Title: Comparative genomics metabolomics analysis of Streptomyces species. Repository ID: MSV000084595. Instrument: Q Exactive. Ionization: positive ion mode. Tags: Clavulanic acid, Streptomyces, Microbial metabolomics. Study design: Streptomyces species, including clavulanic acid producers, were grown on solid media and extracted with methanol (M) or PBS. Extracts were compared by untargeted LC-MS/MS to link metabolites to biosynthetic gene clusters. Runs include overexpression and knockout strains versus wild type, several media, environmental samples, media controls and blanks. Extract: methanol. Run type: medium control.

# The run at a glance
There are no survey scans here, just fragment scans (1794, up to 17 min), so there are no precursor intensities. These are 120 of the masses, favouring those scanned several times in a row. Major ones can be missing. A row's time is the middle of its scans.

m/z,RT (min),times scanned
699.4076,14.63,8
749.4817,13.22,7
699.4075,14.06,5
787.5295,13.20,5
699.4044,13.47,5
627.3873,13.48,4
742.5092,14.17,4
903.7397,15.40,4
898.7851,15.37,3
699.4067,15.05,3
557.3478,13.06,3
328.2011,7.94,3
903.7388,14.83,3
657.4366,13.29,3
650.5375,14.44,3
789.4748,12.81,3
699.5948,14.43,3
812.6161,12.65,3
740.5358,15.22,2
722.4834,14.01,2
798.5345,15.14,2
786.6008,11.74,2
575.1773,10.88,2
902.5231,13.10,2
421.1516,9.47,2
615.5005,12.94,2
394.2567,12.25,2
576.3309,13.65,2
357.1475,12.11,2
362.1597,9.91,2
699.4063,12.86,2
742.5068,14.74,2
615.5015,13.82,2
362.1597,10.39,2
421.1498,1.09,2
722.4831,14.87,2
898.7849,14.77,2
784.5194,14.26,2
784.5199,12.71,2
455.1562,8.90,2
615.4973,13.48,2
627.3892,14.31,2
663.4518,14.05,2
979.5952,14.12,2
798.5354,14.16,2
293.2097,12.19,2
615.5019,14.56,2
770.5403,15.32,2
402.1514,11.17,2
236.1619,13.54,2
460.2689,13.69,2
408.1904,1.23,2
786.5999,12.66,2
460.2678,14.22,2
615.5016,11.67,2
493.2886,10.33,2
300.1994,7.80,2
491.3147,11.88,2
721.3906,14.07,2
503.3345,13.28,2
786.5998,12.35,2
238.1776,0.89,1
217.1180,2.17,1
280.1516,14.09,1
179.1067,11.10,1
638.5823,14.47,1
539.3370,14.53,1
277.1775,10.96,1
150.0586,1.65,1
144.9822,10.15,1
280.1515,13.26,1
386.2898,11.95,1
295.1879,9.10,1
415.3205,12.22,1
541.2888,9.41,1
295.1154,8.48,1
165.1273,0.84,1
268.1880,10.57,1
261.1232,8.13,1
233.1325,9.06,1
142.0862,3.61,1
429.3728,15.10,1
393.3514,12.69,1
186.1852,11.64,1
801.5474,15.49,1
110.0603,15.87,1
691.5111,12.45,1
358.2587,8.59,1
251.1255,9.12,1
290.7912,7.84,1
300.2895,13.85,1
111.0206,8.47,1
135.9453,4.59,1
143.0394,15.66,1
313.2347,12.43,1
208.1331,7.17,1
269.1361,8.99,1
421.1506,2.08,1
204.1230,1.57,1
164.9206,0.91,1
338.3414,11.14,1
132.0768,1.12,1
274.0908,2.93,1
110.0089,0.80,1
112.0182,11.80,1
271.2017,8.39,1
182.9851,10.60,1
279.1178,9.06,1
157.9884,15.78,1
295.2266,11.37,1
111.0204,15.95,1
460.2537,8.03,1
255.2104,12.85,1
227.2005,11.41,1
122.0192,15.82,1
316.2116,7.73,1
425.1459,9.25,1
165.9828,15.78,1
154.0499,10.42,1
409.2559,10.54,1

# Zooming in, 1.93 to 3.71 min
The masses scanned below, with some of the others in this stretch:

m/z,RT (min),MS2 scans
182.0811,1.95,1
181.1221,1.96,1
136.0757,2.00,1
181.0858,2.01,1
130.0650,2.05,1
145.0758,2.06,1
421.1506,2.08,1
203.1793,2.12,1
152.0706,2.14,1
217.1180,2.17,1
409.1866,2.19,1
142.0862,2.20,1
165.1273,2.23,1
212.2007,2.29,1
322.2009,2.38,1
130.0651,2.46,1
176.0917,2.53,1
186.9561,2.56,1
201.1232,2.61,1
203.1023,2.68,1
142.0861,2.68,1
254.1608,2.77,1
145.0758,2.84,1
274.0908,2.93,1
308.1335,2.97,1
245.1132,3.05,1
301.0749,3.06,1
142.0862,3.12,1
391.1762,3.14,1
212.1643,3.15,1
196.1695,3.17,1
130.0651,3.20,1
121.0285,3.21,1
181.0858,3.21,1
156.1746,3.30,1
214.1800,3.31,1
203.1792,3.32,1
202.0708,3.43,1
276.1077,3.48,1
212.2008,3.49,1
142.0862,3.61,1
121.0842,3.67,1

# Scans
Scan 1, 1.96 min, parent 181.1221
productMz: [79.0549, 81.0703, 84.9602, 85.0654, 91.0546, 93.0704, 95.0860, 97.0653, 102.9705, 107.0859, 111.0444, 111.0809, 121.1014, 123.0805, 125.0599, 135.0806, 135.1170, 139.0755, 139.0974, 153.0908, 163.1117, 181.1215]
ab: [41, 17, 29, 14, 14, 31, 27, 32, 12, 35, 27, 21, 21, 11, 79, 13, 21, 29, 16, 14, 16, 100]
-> Ion C11H17O2+, likely [M+H]+ of C11H16O2; structure open. Confidence 0.91.
Peak formulas, by exact mass: 181.1215 C11H17O2+ precursor; 163.1117 C11H15O+ (loss of H2O); 153.0908 C9H13O2+ (loss of C2H4); 139.0755 C8H11O2+ (loss of C3H6); 135.1170 C10H15+ (loss of CH2O2); 135.0806 C9H11O+ (loss of C2H6O); 125.0599 C7H9O2+ (loss of C4H8); 123.0805 C8H11O+ (loss of C3H6O); 121.1014 C9H13+ (loss of C2H4O2); 111.0809 C7H11O+ (loss of C4H6O); 111.0444 C6H7O2+ (loss of C5H10); 107.0859 C8H11+ (loss of C3H6O2); 97.0653 C6H9O+ (loss of C5H8O); 95.0860 C7H11+ (loss of C4H6O2); 93.0704 C7H9+ (loss of C4H8O2); 91.0546 C7H7+ (loss of C4H10O2); 85.0654 C5H9O+ (loss of C6H8O); 81.0703 C6H9+; 79.0549 C6H7+

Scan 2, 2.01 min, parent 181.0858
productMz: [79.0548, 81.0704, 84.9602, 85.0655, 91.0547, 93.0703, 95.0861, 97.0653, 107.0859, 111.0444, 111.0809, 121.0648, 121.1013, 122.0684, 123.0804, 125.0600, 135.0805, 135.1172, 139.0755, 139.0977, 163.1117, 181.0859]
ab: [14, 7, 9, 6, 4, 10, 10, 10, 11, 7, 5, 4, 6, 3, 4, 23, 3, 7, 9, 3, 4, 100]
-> Ion C10H13O3+, likely [M+H]+ of C10H12O3; structure open. Confidence 0.75.
Structure candidates for C10H12O3 [M+H]+, most likely first: 0.13 Anisyl acetate, COc1ccc(COC(C)=O)cc1; 0.12 Ethyl (R)-(-)-mandelate, CCOC(=O)C(O)c1ccccc1; 0.75 none of these
Peak formulas, by exact mass: 181.0859 C10H13O3+ precursor; 139.0755 C8H11O2+ (loss of C2H2O); 135.0805 C9H11O+ (loss of CH2O2); 125.0600 C7H9O2+ (loss of C3H4O); 123.0804 C8H11O+ (loss of C2H2O2); 121.0648 C8H9O+ (loss of C2H4O2); 111.0809 C7H11O+ (loss of C3H2O2); 111.0444 C6H7O2+ (loss of C4H6O); 107.0859 C8H11+ (loss of C2H2O3); 97.0653 C6H9O+ (loss of C4H4O2); 95.0861 C7H11+ (loss of C3H2O3); 93.0703 C7H9+ (loss of C3H4O3); 91.0547 C7H7+ (loss of C3H6O3); 85.0655 C5H9O+ (loss of C5H4O2); 81.0704 C6H9+; 79.0548 C6H7+

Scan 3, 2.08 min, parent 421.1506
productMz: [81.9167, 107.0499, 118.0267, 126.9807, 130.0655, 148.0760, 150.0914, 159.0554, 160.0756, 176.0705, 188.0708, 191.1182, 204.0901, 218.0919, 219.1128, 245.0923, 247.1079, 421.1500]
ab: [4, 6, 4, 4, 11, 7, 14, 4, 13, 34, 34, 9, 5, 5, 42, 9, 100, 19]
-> Ion C22H21N4O5+, likely [M+H]+ of C22H20N4O5; structure open. Confidence 0.94. Class: Carboxylic acids and derivatives.
Structure candidates, most likely first: 0.19 CN1C(=O)C(Cc2c[nH]c3cccc([N+](=O)[O-])c23)N(C)C(=O)C1=Cc1cccc(O)c1 as [M+H]+ (in silico); 0.06 Thaxtomin A, CN1C(=O)C(O)(Cc2cccc(O)c2)N(C)C(=O)C1Cc1c[nH]c2cccc([N+](=O)[O-])c12 as [M+H-H2O]+; 0.75 none of these
Peak formulas, by exact mass: 421.1500 C22H21N4O5+ precursor; 247.1079 C13H15N2O3+; 245.0923 C13H13N2O3+; 219.1128 C12H15N2O2+; 191.1182 C11H15N2O+; 188.0708 C11H10NO2+; 176.0705 C10H10NO2+; 160.0756 C10H10NO+; 159.0554 C9H7N2O+; 150.0914 C9H12NO+; 148.0760 C9H10NO+; 130.0655 C9H8N+; 107.0499 C7H7O+

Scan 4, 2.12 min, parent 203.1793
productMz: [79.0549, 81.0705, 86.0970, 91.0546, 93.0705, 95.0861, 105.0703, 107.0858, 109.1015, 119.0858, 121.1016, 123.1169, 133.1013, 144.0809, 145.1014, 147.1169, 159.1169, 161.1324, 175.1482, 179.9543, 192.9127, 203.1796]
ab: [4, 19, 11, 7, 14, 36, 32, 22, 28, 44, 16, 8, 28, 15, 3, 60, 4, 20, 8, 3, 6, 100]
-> Precursor ion composition C15H23+; no structure assigned.
Peak formulas, by exact mass: 203.1796 C15H23+ precursor; 175.1482 C13H19+ (loss of C2H4); 161.1324 C12H17+ (loss of C3H6); 159.1169 C12H15+ (loss of C3H8); 147.1169 C11H15+ (loss of C4H8); 145.1014 C11H13+ (loss of C4H10); 133.1013 C10H13+ (loss of C5H10); 123.1169 C9H15+ (loss of C6H8); 121.1016 C9H13+ (loss of C6H10); 119.0858 C9H11+ (loss of C6H12); 109.1015 C8H13+ (loss of C7H10); 107.0858 C8H11+ (loss of C7H12); 105.0703 C8H9+ (loss of C7H14); 95.0861 C7H11+; 93.0705 C7H9+; 91.0546 C7H7+; 81.0705 C6H9+; 79.0549 C6H7+

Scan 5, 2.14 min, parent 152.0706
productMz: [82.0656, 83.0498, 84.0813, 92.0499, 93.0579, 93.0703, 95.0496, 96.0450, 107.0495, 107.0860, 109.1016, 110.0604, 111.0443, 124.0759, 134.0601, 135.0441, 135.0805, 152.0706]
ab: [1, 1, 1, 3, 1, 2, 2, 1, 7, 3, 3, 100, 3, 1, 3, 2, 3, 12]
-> Ion formula C8H10NO2+; adduct and structure open. Confidence 1.00.
Peak formulas, by exact mass: 152.0706 C8H10NO2+ precursor; 110.0604 C6H8NO+ (loss of C2H2O); 107.0495 C7H7O+ (loss of CH3NO)

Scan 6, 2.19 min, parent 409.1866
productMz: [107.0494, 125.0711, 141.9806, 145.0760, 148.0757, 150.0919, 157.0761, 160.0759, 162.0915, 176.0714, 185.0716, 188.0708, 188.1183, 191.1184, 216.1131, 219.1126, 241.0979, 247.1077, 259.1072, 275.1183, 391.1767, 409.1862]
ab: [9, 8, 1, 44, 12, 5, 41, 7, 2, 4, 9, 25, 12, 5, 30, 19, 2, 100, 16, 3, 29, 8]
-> Ion C22H25N4O4+, likely [M+H]+ of C22H24N4O4; structure open. Confidence 0.99. Class: Carboxylic acids and derivatives.
Structure candidates for C22H24N4O4 [M+H]+, most likely first: 0.09 CN1C(=O)C(O)(Cc2ccc(O)cc2)N(C)C(=O)C1Cc1c[nH]c2cccc(N)c12 (in silico); 0.03 CN1C(=O)C(O)(Cc2cccc(O)c2)N(C)C(=O)C1Cc1c[nH]c2cccc(N)c12 (in silico); 0.88 none of these
Peak formulas, by exact mass: 409.1862 C22H25N4O4+ precursor; 391.1767 C22H23N4O3+ (loss of H2O); 247.1077 C13H15N2O3+; 219.1126 C12H15N2O2+; 216.1131 C12H14N3O+; 191.1184 C11H15N2O+; 188.1183 C11H14N3+; 188.0708 C11H10NO2+; 185.0716 C11H9N2O+; 160.0759 C10H10NO+; 157.0761 C10H9N2+; 150.0919 C9H12NO+; 148.0757 C9H10NO+; 145.0760 C9H9N2+; 125.0711 C6H9N2O+; 107.0494 C7H7O+

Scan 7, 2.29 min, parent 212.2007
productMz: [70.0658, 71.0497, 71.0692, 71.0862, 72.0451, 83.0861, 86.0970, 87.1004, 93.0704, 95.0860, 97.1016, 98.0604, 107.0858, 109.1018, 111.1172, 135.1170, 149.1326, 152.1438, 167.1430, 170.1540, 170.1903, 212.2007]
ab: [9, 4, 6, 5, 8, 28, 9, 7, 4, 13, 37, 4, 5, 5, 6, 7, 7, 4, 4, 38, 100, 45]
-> Ion C13H26NO+, likely [M+H]+ of C13H25NO; structure open. Confidence 0.81.
Structure candidates for C13H25NO [M+H]+, most likely first: 0.16 N-undec-10-enylacetamide, C=CCCCCCCCCCNC(C)=O; 0.84 none of these
Peak formulas, by exact mass: 212.2007 C13H26NO+ precursor; 170.1903 C11H24N+ (loss of C2H2O); 170.1540 C10H20NO+ (loss of C3H6); 167.1430 C11H19O+ (loss of C2H7N); 149.1326 C11H17+; 135.1170 C10H15+; 111.1172 C8H15+; 109.1018 C8H13+; 107.0858 C8H11+; 97.1016 C7H13+; 95.0860 C7H11+; 93.0704 C7H9+; 86.0970 C5H12N+; 83.0861 C6H11+; 72.0451 C3H6NO+; 71.0862 C5H11+; 70.0658 C4H8N+

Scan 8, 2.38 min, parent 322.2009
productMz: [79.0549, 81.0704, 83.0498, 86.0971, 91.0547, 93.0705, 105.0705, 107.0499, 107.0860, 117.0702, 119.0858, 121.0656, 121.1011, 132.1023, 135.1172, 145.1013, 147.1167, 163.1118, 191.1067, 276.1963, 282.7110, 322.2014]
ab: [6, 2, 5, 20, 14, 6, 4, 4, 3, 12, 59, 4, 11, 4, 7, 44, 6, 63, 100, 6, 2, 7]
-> [M+H]+ of CFA-L-isoleucine (C18H27NO4); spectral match. CCC(C)C(NC(=O)C1=CC(CC)CC2C(=O)CCC12)C(=O)O Alternative with the same formula: CCC1CC2C(=O)CCC2C(C(=O)N=C(C(=O)O)C(C)CC)C1.
Peak formulas, by exact mass: 322.2014 C18H28NO4+ precursor; 276.1963 C17H26NO2+ (loss of CH2O2); 191.1067 C12H15O2+; 163.1118 C11H15O+; 147.1167 C11H15+; 145.1013 C11H13+; 135.1172 C10H15+; 132.1023 C6H14NO2+; 121.1011 C9H13+; 121.0656 C8H9O+; 119.0858 C9H11+; 117.0702 C9H9+; 107.0860 C8H11+; 107.0499 C7H7O+; 105.0705 C8H9+; 93.0705 C7H9+; 91.0547 C7H7+; 86.0971 C5H12N+; 83.0498 C5H7O+; 81.0704 C6H9+; 79.0549 C6H7+

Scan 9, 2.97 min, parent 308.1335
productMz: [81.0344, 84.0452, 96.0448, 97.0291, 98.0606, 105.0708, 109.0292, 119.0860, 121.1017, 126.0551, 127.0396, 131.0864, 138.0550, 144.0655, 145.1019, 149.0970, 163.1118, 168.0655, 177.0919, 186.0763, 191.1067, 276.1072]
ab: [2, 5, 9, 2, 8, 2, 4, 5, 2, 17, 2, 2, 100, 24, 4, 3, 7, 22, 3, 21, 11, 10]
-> Ion C12H22NO8+, likely [M+H]+ of C12H21NO8; structure open. Confidence 0.98.
Structure candidates for C12H21NO8 [M+H]+, most likely first: 0.47 COC1OC(CO)C(O)C(OC(C)C(=O)O)C1NC(C)=O; 0.53 none of these
Peak formulas, by exact mass: 186.0763 C8H12NO4+; 168.0655 C8H10NO3+; 163.1118 C11H15O+; 145.1019 C11H13+; 144.0655 C6H10NO3+; 138.0550 C7H8NO2+; 126.0551 C6H8NO2+; 119.0860 C9H11+; 98.0606 C5H8NO+; 96.0448 C5H6NO+; 84.0452 C4H6NO+

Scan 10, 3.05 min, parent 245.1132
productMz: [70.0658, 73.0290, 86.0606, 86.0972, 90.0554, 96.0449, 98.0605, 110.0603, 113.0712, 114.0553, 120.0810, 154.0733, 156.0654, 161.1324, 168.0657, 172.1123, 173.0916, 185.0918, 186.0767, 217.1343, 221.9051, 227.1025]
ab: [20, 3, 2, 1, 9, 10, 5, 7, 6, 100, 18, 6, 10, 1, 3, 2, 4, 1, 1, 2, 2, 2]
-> Ion formula C10H17N2O5+; adduct and structure open. Confidence 0.99. Class: Carboxylic acids and derivatives.
Peak formulas, by exact mass: 173.0916 C7H13N2O3+ (loss of C3H4O2); 156.0654 C7H10NO3+ (loss of C3H7NO2); 120.0810 C8H10N+; 114.0553 C5H8NO2+; 113.0712 C5H9N2O+; 110.0603 C6H8NO+; 98.0605 C5H8NO+; 96.0449 C5H6NO+; 90.0554 C3H8NO2+; 70.0658 C4H8N+

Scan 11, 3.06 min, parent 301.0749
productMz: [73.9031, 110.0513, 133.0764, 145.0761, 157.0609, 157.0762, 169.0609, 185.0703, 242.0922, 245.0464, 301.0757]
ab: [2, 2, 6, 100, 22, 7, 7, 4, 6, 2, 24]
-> Low-mass fragments fit 157.0762 C10H9N2+, 145.0761 C9H9N2+, 133.0764 C8H9N2+.

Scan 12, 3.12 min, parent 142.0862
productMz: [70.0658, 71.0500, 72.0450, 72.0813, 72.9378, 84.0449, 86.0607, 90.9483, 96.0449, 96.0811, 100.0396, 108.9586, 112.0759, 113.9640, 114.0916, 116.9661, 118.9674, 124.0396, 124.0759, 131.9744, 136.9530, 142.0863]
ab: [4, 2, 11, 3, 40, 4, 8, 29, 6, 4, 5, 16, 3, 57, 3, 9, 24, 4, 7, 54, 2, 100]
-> Tentative composition C7H12NO2+. Much of the strong signal is not assigned to this ion.

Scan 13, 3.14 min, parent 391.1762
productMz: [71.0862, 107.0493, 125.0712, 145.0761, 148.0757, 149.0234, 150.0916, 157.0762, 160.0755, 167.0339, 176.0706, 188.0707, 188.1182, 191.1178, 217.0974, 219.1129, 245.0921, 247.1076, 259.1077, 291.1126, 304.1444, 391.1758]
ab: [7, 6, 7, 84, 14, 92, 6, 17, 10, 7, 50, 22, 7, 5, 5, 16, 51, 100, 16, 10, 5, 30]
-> Tentative composition C22H23N4O3+. Confidence 0.63.
Peak formulas, by exact mass: 391.1758 C22H23N4O3+ precursor; 304.1444 C19H18N3O+ (loss of C3H5NO2); 291.1126 C18H15N2O2+; 259.1077 C14H15N2O3+; 247.1076 C13H15N2O3+; 245.0921 C13H13N2O3+; 219.1129 C12H15N2O2+; 217.0974 C12H13N2O2+; 191.1178 C11H15N2O+; 188.1182 C11H14N3+; 188.0707 C11H10NO2+; 176.0706 C10H10NO2+; 160.0755 C10H10NO+; 157.0762 C10H9N2+; 150.0916 C9H12NO+; 149.0234 C8H5O3+; 148.0757 C9H10NO+; 145.0761 C9H9N2+; 125.0712 C6H9N2O+; 107.0493 C7H7O+; 71.0862 C5H11+

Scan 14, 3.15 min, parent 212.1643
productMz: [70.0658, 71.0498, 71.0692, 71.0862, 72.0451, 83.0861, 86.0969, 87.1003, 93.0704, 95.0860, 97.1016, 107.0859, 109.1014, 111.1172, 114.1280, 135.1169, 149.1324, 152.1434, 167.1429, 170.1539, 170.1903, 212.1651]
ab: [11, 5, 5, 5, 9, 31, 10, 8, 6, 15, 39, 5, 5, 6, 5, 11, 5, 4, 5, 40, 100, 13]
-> Tentative composition C12H22NO2+. Confidence 0.81.
Peak formulas, by exact mass: 212.1651 C12H22NO2+ precursor; 170.1539 C10H20NO+ (loss of C2H2O); 167.1429 C11H19O+ (loss of CH3NO); 152.1434 C10H18N+ (loss of C2H4O2); 149.1324 C11H17+ (loss of CH5NO2); 135.1169 C10H15+ (loss of C2H7NO2); 114.1280 C7H16N+ (loss of C5H6O2); 111.1172 C8H15+; 109.1014 C8H13+; 107.0859 C8H11+; 97.1016 C7H13+; 95.0860 C7H11+; 93.0704 C7H9+; 86.0969 C5H12N+; 83.0861 C6H11+; 72.0451 C3H6NO+; 71.0862 C5H11+; 71.0498 C4H7O+; 70.0658 C4H8N+

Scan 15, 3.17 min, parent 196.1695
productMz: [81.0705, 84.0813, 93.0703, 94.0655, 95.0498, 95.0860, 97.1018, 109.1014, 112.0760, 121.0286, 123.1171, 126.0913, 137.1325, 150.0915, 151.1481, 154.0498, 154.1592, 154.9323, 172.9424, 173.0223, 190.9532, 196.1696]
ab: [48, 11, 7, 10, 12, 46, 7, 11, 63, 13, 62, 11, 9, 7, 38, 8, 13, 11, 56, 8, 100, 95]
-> Tentative composition C12H22NO+. Confidence 0.89.
Peak formulas, by exact mass: 196.1696 C12H22NO+ precursor; 154.1592 C10H20N+ (loss of C2H2O); 151.1481 C11H19+ (loss of CH3NO); 137.1325 C10H17+ (loss of C2H5NO); 126.0913 C7H12NO+ (loss of C5H10); 123.1171 C9H15+ (loss of C3H7NO); 112.0760 C6H10NO+ (loss of C6H12); 109.1014 C8H13+ (loss of C4H9NO); 97.1018 C7H13+ (loss of C5H9NO); 95.0860 C7H11+; 95.0498 C6H7O+; 94.0655 C6H8N+; 93.0703 C7H9+; 84.0813 C5H10N+; 81.0705 C6H9+

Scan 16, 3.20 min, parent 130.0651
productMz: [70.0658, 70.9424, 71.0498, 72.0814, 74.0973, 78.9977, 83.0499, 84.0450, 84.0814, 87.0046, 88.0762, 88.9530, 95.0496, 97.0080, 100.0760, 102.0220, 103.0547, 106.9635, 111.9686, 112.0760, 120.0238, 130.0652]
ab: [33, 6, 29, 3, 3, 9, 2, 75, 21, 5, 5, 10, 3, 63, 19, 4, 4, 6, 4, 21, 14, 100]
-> Tentative composition C9H8N+. Possibly formed in the source. Much of the strong signal is not assigned to this ion.

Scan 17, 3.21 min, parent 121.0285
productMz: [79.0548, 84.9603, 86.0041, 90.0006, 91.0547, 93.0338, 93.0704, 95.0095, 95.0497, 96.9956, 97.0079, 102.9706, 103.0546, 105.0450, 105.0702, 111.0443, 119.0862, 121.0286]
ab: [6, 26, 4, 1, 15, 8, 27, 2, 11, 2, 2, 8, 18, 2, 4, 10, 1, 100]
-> Tentative composition C7H5O2+. This ion alone may not settle the call.

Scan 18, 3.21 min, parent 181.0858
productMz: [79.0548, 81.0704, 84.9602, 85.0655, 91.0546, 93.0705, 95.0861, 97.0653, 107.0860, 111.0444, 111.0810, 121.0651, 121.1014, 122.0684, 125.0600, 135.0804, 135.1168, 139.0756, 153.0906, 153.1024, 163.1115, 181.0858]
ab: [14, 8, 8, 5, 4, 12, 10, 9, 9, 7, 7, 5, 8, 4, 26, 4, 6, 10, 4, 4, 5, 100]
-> Ion C10H13O3+, likely [M+H]+ of C10H12O3; structure open. Confidence 0.75.
Structure candidates for C10H12O3 [M+H]+, most likely first: 0.13 Anisyl acetate, COc1ccc(COC(C)=O)cc1; 0.12 Ethyl (R)-(-)-mandelate, CCOC(=O)C(O)c1ccccc1; 0.75 none of these
Peak formulas, by exact mass: 181.0858 C10H13O3+ precursor; 153.0906 C9H13O2+ (loss of CO); 139.0756 C8H11O2+ (loss of C2H2O); 135.0804 C9H11O+ (loss of CH2O2); 125.0600 C7H9O2+ (loss of C3H4O); 121.0651 C8H9O+ (loss of C2H4O2); 111.0810 C7H11O+ (loss of C3H2O2); 111.0444 C6H7O2+ (loss of C4H6O); 107.0860 C8H11+ (loss of C2H2O3); 97.0653 C6H9O+ (loss of C4H4O2); 95.0861 C7H11+ (loss of C3H2O3); 93.0705 C7H9+ (loss of C3H4O3); 91.0546 C7H7+ (loss of C3H6O3); 85.0655 C5H9O+ (loss of C5H4O2); 81.0704 C6H9+; 79.0548 C6H7+

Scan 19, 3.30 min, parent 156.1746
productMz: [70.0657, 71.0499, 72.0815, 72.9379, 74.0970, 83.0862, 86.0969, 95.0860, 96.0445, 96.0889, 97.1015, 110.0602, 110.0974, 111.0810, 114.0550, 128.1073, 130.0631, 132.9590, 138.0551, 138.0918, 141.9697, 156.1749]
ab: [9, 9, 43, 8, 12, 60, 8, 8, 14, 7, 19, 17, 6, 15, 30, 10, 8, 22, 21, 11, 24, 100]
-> Ion formula C10H22N+; adduct and structure open.

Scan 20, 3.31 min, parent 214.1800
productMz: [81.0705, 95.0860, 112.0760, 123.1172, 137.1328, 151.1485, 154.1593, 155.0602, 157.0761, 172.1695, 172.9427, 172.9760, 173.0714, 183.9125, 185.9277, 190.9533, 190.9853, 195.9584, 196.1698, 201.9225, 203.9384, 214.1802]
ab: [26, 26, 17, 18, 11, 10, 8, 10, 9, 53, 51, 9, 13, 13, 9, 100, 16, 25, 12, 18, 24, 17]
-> Tentative composition C12H24NO2+.

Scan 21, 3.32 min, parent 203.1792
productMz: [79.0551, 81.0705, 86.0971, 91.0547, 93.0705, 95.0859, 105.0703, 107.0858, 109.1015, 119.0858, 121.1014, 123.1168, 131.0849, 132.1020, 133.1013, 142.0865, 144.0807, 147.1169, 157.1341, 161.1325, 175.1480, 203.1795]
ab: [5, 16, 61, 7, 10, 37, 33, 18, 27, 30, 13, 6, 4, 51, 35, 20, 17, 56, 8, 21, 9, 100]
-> Mass differences fit C2H4 to 175.1480, C3H6 to 161.1325, C4H8 to 147.1169. Low-mass fragments fit 161.1325 C12H17+, 147.1169 C11H15+, 133.1013 C10H13+, 123.1168 C9H15+, 121.1014 C9H13+, 119.0858 C9H11+, 109.1015 C8H13+, 107.0858 C8H11+, 105.0703 C8H9+, 95.0859 C7H11+, 93.0705 C7H9+, 91.0547 C7H7+.

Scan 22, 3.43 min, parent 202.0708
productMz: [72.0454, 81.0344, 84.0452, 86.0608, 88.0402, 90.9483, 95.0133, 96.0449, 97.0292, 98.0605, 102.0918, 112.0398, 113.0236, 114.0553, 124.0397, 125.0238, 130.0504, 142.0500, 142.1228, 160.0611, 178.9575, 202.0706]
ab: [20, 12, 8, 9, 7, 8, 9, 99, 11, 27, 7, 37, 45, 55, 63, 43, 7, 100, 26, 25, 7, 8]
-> Ion formula C8H12NO5+; adduct and structure open. Confidence 1.00.
Peak formulas, by exact mass: 202.0706 C8H12NO5+ precursor; 160.0611 C6H10NO4+ (loss of C2H2O); 142.0500 C6H8NO3+ (loss of C2H4O2); 130.0504 C5H8NO3+ (loss of C3H4O2); 125.0238 C6H5O3+ (loss of C2H7NO2); 124.0397 C6H6NO2+ (loss of C2H6O3); 114.0553 C5H8NO2+ (loss of C3H4O3); 113.0236 C5H5O3+ (loss of C3H7NO2); 112.0398 C5H6NO2+ (loss of C3H6O3); 102.0918 C5H12NO+ (loss of C3O4); 98.0605 C5H8NO+; 97.0292 C5H5O2+; 96.0449 C5H6NO+; 95.0133 C5H3O2+; 88.0402 C3H6NO2+; 86.0608 C4H8NO+; 84.0452 C4H6NO+; 81.0344 C5H5O+; 72.0454 C3H6NO+

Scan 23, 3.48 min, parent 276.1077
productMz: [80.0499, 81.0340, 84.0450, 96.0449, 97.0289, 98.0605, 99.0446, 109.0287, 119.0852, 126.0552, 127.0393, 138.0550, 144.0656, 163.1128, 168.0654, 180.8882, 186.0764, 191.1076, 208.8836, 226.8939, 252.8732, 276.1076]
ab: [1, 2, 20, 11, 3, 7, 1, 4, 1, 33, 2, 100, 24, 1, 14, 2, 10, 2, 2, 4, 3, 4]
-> Ion formula C11H18NO7+; adduct and structure open. Confidence 1.00.
Peak formulas, by exact mass: 276.1076 C11H18NO7+ precursor; 186.0764 C8H12NO4+ (loss of C3H6O3); 168.0654 C8H10NO3+; 144.0656 C6H10NO3+; 138.0550 C7H8NO2+; 126.0552 C6H8NO2+; 98.0605 C5H8NO+; 96.0449 C5H6NO+; 84.0450 C4H6NO+

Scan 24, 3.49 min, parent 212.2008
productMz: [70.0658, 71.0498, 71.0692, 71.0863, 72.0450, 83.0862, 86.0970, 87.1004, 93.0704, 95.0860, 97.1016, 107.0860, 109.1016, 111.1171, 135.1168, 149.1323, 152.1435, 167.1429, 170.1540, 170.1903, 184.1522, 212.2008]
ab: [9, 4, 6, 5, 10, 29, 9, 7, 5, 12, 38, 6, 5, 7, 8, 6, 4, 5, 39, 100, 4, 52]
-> Ion C13H26NO+, likely [M+H]+ of C13H25NO; structure open. Confidence 0.81.
Structure candidates for C13H25NO [M+H]+, most likely first: 0.16 N-undec-10-enylacetamide, C=CCCCCCCCCCNC(C)=O; 0.84 none of these
Peak formulas, by exact mass: 212.2008 C13H26NO+ precursor; 170.1903 C11H24N+ (loss of C2H2O); 170.1540 C10H20NO+ (loss of C3H6); 167.1429 C11H19O+ (loss of C2H7N); 152.1435 C10H18N+ (loss of C3H8O); 149.1323 C11H17+; 135.1168 C10H15+; 111.1171 C8H15+; 109.1016 C8H13+; 107.0860 C8H11+; 97.1016 C7H13+; 95.0860 C7H11+; 93.0704 C7H9+; 86.0970 C5H12N+; 83.0862 C6H11+; 72.0450 C3H6NO+; 71.0863 C5H11+; 71.0498 C4H7O+; 70.0658 C4H8N+

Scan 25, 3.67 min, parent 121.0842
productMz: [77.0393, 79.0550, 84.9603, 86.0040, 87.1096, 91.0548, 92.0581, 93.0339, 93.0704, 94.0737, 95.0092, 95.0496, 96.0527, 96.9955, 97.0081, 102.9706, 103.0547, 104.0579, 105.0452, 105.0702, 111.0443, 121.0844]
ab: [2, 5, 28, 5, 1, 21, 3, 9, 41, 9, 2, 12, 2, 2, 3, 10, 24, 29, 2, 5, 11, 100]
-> Tentative composition C8H10N+. What was isolated is the M+1 isotope of that ion.

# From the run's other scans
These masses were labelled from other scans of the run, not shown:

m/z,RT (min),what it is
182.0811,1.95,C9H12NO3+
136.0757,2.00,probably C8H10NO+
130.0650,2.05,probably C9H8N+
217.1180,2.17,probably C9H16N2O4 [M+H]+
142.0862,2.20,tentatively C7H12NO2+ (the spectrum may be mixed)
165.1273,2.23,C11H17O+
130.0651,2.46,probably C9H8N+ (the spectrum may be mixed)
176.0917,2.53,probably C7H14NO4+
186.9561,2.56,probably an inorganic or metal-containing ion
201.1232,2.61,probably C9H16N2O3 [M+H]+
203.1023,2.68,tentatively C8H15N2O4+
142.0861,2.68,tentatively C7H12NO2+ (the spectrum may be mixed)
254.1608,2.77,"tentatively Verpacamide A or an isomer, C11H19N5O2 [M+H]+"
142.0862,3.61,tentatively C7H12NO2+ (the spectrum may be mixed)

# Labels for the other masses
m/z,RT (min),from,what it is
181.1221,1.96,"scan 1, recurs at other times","probably C11H16O2 [M+H]+ (perhaps background, or a peak's tail)"
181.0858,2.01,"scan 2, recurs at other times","probably C10H12O3 [M+H]+ (perhaps background, or a peak's tail)"
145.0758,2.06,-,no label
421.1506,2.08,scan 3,probably C22H20N4O5 [M+H]+
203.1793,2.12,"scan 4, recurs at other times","C15H23+ (perhaps background, or a peak's tail)"
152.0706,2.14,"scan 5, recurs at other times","C8H10NO2+ (perhaps background, or a peak's tail)"
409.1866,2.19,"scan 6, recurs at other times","probably C22H24N4O4 [M+H]+ (perhaps background, or a peak's tail)"
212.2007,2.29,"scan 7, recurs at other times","probably C13H25NO [M+H]+ (perhaps background, or a peak's tail)"
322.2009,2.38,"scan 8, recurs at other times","putatively CFA-L-isoleucine or an isomer, C18H27NO4 [M+H]+ (perhaps background, or a peak's tail)"
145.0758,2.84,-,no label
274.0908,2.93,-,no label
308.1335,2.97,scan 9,probably C12H21NO8 [M+H]+
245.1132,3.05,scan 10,C10H17N2O5+
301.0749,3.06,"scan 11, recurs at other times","no label (perhaps background, or a peak's tail)"
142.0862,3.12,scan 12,tentatively C7H12NO2+ (the spectrum may be mixed)
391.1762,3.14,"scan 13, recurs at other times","tentatively C22H23N4O3+ (perhaps background, or a peak's tail)"
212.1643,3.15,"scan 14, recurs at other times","tentatively C12H22NO2+ (perhaps background, or a peak's tail)"
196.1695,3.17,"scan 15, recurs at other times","tentatively C12H22NO+ (perhaps background, or a peak's tail)"
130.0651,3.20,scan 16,tentatively C9H8N+ (the spectrum may be mixed)
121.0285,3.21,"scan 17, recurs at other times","tentatively C7H5O2+ (perhaps background, or a peak's tail)"
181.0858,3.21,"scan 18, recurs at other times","probably C10H12O3 [M+H]+ (perhaps background, or a peak's tail)"
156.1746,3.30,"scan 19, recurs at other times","probably C10H22N+ (perhaps background, or a peak's tail)"
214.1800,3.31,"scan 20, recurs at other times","tentatively C12H24NO2+ (perhaps background, or a peak's tail)"
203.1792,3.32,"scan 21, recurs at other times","no label (perhaps background, or a peak's tail)"
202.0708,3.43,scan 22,C8H12NO5+
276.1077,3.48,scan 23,C11H18NO7+
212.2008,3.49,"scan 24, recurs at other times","probably C13H25NO [M+H]+ (perhaps background, or a peak's tail)"
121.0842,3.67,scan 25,perhaps an isotope peak of C8H10N+